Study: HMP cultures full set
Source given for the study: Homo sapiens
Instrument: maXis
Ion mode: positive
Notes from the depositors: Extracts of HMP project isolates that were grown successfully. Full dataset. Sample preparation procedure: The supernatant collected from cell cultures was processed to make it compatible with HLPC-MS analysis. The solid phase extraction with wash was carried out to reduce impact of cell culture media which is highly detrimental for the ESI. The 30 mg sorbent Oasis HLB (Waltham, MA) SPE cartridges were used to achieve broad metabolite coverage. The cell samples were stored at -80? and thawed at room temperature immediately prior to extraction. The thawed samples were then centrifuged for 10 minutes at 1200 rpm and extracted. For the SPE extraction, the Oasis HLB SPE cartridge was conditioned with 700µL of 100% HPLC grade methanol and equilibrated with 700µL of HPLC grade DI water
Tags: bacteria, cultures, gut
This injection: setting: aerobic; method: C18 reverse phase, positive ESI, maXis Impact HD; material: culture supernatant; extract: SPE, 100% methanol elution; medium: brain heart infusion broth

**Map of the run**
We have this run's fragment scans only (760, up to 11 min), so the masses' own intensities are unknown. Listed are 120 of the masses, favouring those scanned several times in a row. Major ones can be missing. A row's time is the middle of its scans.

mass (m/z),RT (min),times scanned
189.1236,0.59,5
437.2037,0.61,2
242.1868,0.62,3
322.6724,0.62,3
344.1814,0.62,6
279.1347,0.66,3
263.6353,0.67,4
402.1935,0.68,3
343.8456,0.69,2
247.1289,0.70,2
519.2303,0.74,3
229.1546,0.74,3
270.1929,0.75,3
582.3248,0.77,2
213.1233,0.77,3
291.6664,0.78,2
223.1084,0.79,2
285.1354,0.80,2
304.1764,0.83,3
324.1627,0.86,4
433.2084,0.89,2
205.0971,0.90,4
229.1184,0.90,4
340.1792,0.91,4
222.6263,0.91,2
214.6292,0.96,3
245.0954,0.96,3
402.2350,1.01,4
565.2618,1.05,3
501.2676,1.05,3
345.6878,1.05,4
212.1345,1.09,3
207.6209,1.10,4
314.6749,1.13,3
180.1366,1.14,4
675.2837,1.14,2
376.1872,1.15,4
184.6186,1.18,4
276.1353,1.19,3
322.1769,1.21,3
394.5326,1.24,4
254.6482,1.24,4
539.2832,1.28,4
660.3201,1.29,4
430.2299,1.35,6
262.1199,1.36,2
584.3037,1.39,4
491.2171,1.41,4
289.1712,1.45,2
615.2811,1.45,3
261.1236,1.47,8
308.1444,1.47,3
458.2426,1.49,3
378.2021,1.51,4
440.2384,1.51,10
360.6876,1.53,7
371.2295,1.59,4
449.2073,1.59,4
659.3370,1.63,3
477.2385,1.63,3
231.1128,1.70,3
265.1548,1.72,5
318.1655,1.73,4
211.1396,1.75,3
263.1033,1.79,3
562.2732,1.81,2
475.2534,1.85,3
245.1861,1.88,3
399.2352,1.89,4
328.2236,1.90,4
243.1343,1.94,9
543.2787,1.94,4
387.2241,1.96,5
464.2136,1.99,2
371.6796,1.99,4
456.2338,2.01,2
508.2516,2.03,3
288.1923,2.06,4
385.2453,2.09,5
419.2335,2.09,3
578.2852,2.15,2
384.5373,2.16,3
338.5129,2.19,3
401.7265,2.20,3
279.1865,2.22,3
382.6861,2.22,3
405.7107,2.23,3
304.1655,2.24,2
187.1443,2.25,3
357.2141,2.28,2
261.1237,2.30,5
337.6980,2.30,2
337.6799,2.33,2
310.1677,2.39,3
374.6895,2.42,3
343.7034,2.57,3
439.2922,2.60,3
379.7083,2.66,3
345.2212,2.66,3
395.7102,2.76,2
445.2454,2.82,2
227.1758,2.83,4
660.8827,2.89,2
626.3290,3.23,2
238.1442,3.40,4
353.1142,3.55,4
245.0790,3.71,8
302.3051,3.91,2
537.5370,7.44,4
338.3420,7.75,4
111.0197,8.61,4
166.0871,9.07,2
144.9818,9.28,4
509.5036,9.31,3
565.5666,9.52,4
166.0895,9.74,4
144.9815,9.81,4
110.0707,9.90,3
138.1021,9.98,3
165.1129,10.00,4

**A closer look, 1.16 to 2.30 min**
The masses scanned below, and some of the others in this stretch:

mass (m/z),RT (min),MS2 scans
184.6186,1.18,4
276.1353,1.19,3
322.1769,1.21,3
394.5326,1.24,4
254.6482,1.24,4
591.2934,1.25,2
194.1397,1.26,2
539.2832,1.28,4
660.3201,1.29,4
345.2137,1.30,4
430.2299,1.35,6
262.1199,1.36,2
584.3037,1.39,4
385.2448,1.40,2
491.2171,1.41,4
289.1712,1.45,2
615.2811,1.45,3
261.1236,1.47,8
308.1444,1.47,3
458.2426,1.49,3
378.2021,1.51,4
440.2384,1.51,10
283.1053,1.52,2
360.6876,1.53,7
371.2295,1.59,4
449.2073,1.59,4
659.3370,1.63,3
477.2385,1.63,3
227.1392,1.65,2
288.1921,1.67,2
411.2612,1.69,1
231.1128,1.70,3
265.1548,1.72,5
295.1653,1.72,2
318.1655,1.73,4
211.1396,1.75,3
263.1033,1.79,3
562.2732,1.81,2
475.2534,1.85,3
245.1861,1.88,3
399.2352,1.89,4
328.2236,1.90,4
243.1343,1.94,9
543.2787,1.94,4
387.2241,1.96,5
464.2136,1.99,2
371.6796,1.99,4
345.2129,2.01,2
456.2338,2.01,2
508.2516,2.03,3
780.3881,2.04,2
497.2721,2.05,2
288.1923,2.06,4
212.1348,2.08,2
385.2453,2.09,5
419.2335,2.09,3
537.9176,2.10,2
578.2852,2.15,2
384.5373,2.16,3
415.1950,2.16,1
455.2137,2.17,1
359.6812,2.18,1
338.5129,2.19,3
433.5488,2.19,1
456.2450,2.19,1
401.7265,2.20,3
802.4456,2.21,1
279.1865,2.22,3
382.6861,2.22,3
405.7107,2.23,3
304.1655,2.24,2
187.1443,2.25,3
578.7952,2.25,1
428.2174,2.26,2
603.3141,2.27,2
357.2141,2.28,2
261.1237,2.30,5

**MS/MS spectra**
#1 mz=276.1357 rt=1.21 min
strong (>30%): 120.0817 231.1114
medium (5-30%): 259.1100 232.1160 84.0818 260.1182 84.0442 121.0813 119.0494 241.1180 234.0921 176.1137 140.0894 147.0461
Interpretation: The ion is C14H18N3O3+. A better scan would help confirm this.

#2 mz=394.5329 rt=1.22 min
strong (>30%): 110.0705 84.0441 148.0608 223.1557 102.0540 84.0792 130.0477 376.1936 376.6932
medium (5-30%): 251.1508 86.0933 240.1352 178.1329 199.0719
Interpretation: By mass alone: 102.0540 C4H8NO2+, 84.0792 C5H10N+, 84.0441 C4H6NO+. Often a marker: 84.0792 (lysine or pipecolate immonium), 84.0441 (glutamate or glutamine fragment); isomers are possible. No formula scored well. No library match.

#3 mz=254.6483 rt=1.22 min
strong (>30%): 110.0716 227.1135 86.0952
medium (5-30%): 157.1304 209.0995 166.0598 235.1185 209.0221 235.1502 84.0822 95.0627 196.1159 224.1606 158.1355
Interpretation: No formula scored well. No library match.

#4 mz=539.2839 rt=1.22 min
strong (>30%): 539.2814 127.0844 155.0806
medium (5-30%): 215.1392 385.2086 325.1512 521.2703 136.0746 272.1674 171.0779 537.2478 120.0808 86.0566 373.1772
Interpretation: Mass differences fit H2O to 521.2703. Ion C24H39N6O8+, likely [M+H]+ of C24H38N6O8; structure open. Likely class: Polypeptides. A better scan would help confirm this.
Candidates for C24H38N6O8 [M+H]+, with the chance of each:
- 0.19 CC(C)C(NC(=O)C1CCCN1C(=O)CNC(=O)C1CC(O)CN1C(=O)C1CCCN1C(=O)CN)C(=O)O (in silico)
- 0.81 not listed

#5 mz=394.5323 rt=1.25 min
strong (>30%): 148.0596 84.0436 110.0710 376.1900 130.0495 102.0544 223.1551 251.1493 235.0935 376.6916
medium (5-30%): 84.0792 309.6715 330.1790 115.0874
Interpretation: By mass alone: 130.0495 C5H8NO3+, 115.0874 C5H11N2O+, 102.0544 C4H8NO2+, 84.0792 C5H10N+. Often a marker: 84.0792 (lysine or pipecolate immonium); isomers are possible. No formula scored well. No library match.

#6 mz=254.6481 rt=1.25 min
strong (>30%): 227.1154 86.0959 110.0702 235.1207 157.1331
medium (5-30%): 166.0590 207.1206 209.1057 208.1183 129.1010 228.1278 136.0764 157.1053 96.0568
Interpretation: No formula scored well. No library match.

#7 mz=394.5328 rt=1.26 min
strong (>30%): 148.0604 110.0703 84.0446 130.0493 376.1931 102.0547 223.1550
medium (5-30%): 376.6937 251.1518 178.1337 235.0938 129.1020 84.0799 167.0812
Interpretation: By mass alone: 130.0493 C5H8NO3+, 102.0547 C4H8NO2+, 84.0799 C5H10N+, 84.0446 C4H6NO+. Often a marker: 84.0799 (lysine or pipecolate immonium), 84.0446 (glutamate or glutamine fragment); isomers are possible. No formula scored well. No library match.

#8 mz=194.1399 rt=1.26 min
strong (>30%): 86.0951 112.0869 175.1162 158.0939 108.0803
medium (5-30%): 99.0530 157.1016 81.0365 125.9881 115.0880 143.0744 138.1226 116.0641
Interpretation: Ion formula probably C8H20NO4+. A better scan would help confirm this.

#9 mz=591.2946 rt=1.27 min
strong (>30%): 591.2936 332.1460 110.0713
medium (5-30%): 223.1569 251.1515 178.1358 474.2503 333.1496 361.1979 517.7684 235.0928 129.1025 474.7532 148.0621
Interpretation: No formula scored well. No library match.

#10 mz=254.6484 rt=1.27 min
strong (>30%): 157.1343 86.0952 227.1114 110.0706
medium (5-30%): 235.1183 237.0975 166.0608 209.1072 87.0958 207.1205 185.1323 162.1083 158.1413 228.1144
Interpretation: No formula scored well. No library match.

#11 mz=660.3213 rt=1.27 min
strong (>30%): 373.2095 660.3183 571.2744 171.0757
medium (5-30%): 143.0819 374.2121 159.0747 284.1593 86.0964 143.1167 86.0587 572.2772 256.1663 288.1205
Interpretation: Ion formula probably C27H46N7O12+.

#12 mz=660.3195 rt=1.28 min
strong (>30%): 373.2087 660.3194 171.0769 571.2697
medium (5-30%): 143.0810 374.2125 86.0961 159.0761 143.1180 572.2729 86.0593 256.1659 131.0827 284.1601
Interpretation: Ion formula probably C27H46N7O12+.

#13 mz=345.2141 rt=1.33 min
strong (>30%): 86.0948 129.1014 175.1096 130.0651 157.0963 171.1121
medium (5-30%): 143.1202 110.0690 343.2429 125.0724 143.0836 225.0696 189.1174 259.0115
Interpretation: Ion formula probably C15H29N4O5+. A better scan would help confirm this.

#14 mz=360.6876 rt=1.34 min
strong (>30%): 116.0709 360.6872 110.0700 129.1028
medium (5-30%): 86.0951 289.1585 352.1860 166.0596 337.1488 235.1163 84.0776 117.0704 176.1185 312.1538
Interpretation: By mass alone: 117.0704 C9H9+, 116.0709 C5H10NO2+, 86.0951 C5H12N+. Often a marker: 86.0951 (leucine or isoleucine immonium); isomers are possible. No formula scored well. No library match.

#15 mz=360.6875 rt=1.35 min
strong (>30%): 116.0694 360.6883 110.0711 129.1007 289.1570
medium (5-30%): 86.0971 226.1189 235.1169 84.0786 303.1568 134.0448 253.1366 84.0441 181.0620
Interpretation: By mass alone: 116.0694 C5H10NO2+, 86.0971 C5H12N+, 84.0441 C4H6NO+. Often a marker: 86.0971 (leucine or isoleucine immonium); isomers are possible. No formula scored well. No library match.

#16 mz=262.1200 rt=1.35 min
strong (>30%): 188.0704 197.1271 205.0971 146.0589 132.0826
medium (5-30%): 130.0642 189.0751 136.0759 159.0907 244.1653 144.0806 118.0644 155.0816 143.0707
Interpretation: Likely Glycyl-tryptophan, NCC(=O)NC(Cc1c[nH]c2ccccc12)C(=O)O or a close isomer (C13H15N3O3, [M+H]+). A better scan would help confirm this.

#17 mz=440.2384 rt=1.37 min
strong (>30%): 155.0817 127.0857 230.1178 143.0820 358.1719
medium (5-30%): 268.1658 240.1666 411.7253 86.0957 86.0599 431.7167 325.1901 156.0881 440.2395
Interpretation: By mass alone: 86.0957 C5H12N+, 86.0599 C4H8NO+. Often a marker: 86.0957 (leucine or isoleucine immonium); isomers are possible. No formula scored well. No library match.

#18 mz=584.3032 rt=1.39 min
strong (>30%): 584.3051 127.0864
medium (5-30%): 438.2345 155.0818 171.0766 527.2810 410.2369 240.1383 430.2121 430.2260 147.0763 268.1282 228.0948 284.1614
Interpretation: Ion C25H42N7O9+, likely [M+H]+ of C25H41N7O9; structure open. A better scan would help confirm this.

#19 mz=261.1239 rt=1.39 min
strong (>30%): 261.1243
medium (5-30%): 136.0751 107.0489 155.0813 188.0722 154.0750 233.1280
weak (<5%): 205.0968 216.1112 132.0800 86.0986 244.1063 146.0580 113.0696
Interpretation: Mass differences fit CO to 233.1280, C5H7NO3 to 132.0800. Likely cyclo(tyrosyl-prolyl), O=C1NC(Cc2ccc(O)cc2)C(=O)N2CCCC12 or a close isomer (C14H16N2O3, [M+H]+).

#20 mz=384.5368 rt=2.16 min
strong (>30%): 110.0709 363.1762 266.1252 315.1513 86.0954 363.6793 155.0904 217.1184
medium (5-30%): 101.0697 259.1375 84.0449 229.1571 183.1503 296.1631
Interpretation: By mass alone: 101.0697 C4H9N2O+, 86.0954 C5H12N+, 84.0449 C4H6NO+. Often a marker: 86.0954 (leucine or isoleucine immonium), 84.0449 (glutamate or glutamine fragment); isomers are possible. No formula scored well. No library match.

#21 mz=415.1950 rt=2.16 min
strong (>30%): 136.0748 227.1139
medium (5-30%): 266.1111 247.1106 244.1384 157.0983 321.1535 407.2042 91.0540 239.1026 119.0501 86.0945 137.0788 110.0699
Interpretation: Ion C21H27N4O5+, likely [M+H]+ of C21H26N4O5; structure open. A better scan would help confirm this.

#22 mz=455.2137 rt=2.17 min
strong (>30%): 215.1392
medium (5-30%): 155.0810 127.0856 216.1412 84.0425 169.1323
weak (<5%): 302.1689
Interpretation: Ion formula probably C20H31N4O8+.

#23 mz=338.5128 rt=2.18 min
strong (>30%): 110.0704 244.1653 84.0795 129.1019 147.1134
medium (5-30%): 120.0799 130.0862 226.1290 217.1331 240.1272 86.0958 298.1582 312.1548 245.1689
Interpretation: By mass alone: 86.0958 C5H12N+, 84.0795 C5H10N+. Often a marker: 84.0795 (lysine or pipecolate immonium); isomers are possible. No formula scored well. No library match.

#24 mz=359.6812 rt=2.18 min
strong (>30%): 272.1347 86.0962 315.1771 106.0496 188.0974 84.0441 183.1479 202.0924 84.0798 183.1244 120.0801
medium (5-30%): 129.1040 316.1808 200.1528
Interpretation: By mass alone: 106.0496 C3H8NO3+, 86.0962 C5H12N+, 84.0798 C5H10N+, 84.0441 C4H6NO+. Often a marker: 86.0962 (leucine or isoleucine immonium), 84.0798 (lysine or pipecolate immonium), 84.0441 (glutamate or glutamine fragment); isomers are possible. No formula scored well. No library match.

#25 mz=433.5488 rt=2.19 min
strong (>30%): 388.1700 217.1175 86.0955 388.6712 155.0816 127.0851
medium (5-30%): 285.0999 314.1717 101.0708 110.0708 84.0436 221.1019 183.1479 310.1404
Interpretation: By mass alone: 101.0708 C4H9N2O+, 86.0955 C5H12N+. Often a marker: 86.0955 (leucine or isoleucine immonium); isomers are possible. No formula scored well. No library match.

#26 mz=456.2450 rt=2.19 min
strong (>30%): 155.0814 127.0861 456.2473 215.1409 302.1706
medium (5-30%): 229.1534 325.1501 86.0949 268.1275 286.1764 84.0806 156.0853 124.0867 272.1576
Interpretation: Ion C20H34N5O7+, likely [M+H]+ of C20H33N5O7; structure open.

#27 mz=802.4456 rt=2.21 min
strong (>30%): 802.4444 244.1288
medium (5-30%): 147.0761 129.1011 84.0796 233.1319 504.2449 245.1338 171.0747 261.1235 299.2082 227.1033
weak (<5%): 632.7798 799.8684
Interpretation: [M+H]+ of C38H59N9O10; a weak lead is CC(NC(=O)C(N)CCCCN)C(=O)NC(C(=O)N1CCCC1C(=O)NC(Cc1ccc(O)cc1)C(=O)N1CCCC1C(=O)NC(CCC(N)=O)C(=O)O)C(C)C or something close to it.

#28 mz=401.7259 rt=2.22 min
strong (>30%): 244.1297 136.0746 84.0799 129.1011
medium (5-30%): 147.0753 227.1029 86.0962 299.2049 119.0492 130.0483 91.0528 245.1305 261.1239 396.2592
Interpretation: By mass alone: 147.0753 C5H11N2O3+, 86.0962 C5H12N+, 84.0799 C5H10N+. Often a marker: 86.0962 (leucine or isoleucine immonium), 84.0799 (lysine or pipecolate immonium); isomers are possible. No formula scored well. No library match.

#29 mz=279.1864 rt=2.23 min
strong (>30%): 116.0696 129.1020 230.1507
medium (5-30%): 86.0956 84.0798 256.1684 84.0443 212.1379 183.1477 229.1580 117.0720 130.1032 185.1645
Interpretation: Ion formula probably C19H23N2+. A better scan would help confirm this. Much of the strong signal is not assigned to this ion.

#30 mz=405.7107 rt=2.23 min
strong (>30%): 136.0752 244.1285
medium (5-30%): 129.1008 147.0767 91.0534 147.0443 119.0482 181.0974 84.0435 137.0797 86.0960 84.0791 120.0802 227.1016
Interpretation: By mass alone: 86.0960 C5H12N+. No formula scored well. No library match.

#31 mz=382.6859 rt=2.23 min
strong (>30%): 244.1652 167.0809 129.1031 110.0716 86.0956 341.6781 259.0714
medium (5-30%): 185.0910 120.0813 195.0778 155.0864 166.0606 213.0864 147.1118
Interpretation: By mass alone: 147.1118 C6H15N2O2+, 86.0956 C5H12N+. Often a marker: 86.0956 (leucine or isoleucine immonium); isomers are possible. No formula scored well. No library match.

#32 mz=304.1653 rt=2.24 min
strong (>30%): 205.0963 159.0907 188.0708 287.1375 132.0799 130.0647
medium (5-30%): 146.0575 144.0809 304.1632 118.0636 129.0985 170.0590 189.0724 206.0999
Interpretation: Mass differences fit NH3 to 287.1375. [M+H]+ of C16H21N3O3; a weak lead is tryptophylvaline, CC(C)C(NC(=O)C(N)Cc1c[nH]c2ccccc12)C(=O)O or something close to it. Likely class: Carboxylic acids and derivatives.

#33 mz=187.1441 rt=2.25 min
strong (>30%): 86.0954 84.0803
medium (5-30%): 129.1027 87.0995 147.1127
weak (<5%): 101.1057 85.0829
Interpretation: Ion C9H19N2O2+, likely [M+H]+ of C9H18N2O2; structure open.

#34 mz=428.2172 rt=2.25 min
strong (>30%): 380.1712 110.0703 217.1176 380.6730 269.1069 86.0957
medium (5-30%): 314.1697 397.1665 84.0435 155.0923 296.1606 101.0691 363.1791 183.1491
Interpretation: By mass alone: 86.0957 C5H12N+. Often a marker: 86.0957 (leucine or isoleucine immonium); isomers are possible. No formula scored well. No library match.

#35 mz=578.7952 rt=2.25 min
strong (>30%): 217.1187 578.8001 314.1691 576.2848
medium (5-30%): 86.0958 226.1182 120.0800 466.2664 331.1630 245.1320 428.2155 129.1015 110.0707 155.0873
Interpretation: By mass alone: 86.0958 C5H12N+. Often a marker: 86.0958 (leucine or isoleucine immonium); isomers are possible. No formula scored well. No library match.

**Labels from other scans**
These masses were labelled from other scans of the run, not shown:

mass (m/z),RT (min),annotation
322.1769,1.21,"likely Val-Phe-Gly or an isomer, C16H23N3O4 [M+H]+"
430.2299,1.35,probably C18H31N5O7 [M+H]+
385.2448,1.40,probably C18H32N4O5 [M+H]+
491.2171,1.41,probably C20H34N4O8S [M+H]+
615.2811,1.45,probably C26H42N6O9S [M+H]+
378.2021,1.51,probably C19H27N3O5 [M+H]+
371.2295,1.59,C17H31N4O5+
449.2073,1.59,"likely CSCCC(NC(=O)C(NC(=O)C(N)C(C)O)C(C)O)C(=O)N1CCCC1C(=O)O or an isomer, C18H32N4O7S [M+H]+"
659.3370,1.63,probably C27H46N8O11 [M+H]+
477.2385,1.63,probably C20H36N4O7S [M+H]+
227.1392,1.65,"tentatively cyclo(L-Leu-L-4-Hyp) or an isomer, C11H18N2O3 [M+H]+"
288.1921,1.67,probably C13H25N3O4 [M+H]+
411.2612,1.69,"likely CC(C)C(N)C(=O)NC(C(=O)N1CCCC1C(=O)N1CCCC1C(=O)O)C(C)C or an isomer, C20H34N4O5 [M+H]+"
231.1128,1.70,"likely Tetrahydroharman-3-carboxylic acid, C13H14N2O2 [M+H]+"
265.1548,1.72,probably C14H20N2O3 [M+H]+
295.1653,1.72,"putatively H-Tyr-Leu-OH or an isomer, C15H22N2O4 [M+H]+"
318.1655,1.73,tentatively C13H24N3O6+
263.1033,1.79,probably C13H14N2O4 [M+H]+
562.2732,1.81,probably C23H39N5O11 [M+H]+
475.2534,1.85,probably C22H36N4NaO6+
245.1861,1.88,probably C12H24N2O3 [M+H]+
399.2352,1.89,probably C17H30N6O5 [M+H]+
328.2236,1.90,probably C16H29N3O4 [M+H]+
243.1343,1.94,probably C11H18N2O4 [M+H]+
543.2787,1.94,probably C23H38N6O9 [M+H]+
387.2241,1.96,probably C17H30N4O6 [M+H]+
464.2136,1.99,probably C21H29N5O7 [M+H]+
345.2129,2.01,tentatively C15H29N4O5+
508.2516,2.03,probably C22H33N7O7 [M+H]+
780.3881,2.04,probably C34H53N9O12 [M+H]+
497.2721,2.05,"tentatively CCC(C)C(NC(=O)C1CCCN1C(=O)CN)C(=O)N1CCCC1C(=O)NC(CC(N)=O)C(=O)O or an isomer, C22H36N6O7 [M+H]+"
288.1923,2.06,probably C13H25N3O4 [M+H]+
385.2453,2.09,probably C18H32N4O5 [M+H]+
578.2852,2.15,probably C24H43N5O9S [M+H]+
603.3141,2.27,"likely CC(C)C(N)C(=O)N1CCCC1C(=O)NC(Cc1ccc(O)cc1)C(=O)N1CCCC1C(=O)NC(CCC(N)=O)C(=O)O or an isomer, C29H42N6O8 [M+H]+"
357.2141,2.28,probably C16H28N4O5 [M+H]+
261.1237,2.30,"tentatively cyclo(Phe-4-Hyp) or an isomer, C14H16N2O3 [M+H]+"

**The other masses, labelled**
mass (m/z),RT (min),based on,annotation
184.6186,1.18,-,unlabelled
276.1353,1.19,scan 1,probably C14H18N3O3+
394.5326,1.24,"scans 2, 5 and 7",unlabelled
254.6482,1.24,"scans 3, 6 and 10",unlabelled
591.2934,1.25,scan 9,unlabelled
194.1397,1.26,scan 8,tentatively C8H20NO4+
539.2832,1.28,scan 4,probably C24H38N6O8 [M+H]+
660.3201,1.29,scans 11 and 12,tentatively C27H46N7O12+
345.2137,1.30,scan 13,tentatively C15H29N4O5+
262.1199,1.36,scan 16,"likely Glycyl-tryptophan or an isomer, C13H15N3O3 [M+H]+"
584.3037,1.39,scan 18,probably C25H41N7O9 [M+H]+
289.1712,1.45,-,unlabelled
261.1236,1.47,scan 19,"likely cyclo(tyrosyl-prolyl) or an isomer, C14H16N2O3 [M+H]+"
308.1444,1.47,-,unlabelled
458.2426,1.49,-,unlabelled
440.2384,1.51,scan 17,unlabelled
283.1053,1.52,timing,probably [M+Na]+ of the molecule that gives 261.1236 (likely cyclo(tyrosyl-prolyl) or an isomer)
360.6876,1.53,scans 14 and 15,unlabelled
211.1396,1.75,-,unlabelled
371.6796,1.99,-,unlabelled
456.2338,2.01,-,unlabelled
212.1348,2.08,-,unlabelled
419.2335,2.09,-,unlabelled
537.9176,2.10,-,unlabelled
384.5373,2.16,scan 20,unlabelled
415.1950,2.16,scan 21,probably C21H26N4O5 [M+H]+
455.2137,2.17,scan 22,tentatively C20H31N4O8+
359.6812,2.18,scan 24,unlabelled
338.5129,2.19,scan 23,unlabelled
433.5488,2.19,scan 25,unlabelled
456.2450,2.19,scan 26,probably C20H33N5O7 [M+H]+
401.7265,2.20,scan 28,unlabelled
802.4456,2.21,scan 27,"tentatively CC(NC(=O)C(N)CCCCN)C(=O)NC(C(=O)N1CCCC1C(=O)NC(Cc1ccc(O)cc1)C(=O)N1CCCC1C(=O)NC(CCC(N)=O)C(=O)O)C(C)C or an isomer, C38H59N9O10 [M+H]+"
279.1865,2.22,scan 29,tentatively C19H23N2+ (the spectrum may be mixed)
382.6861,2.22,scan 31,unlabelled
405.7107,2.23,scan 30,unlabelled
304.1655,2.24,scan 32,"tentatively tryptophylvaline or an isomer, C16H21N3O3 [M+H]+"
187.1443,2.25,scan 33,probably C9H18N2O2 [M+H]+
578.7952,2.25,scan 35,unlabelled
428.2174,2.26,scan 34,unlabelled

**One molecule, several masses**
- At 1.47 min, 2 masses probably come from one molecule, likely cyclo(tyrosyl-prolyl) or an isomer (C14H16N2O3): 261.1236 [M+H]+ and 283.1053 [M+Na]+.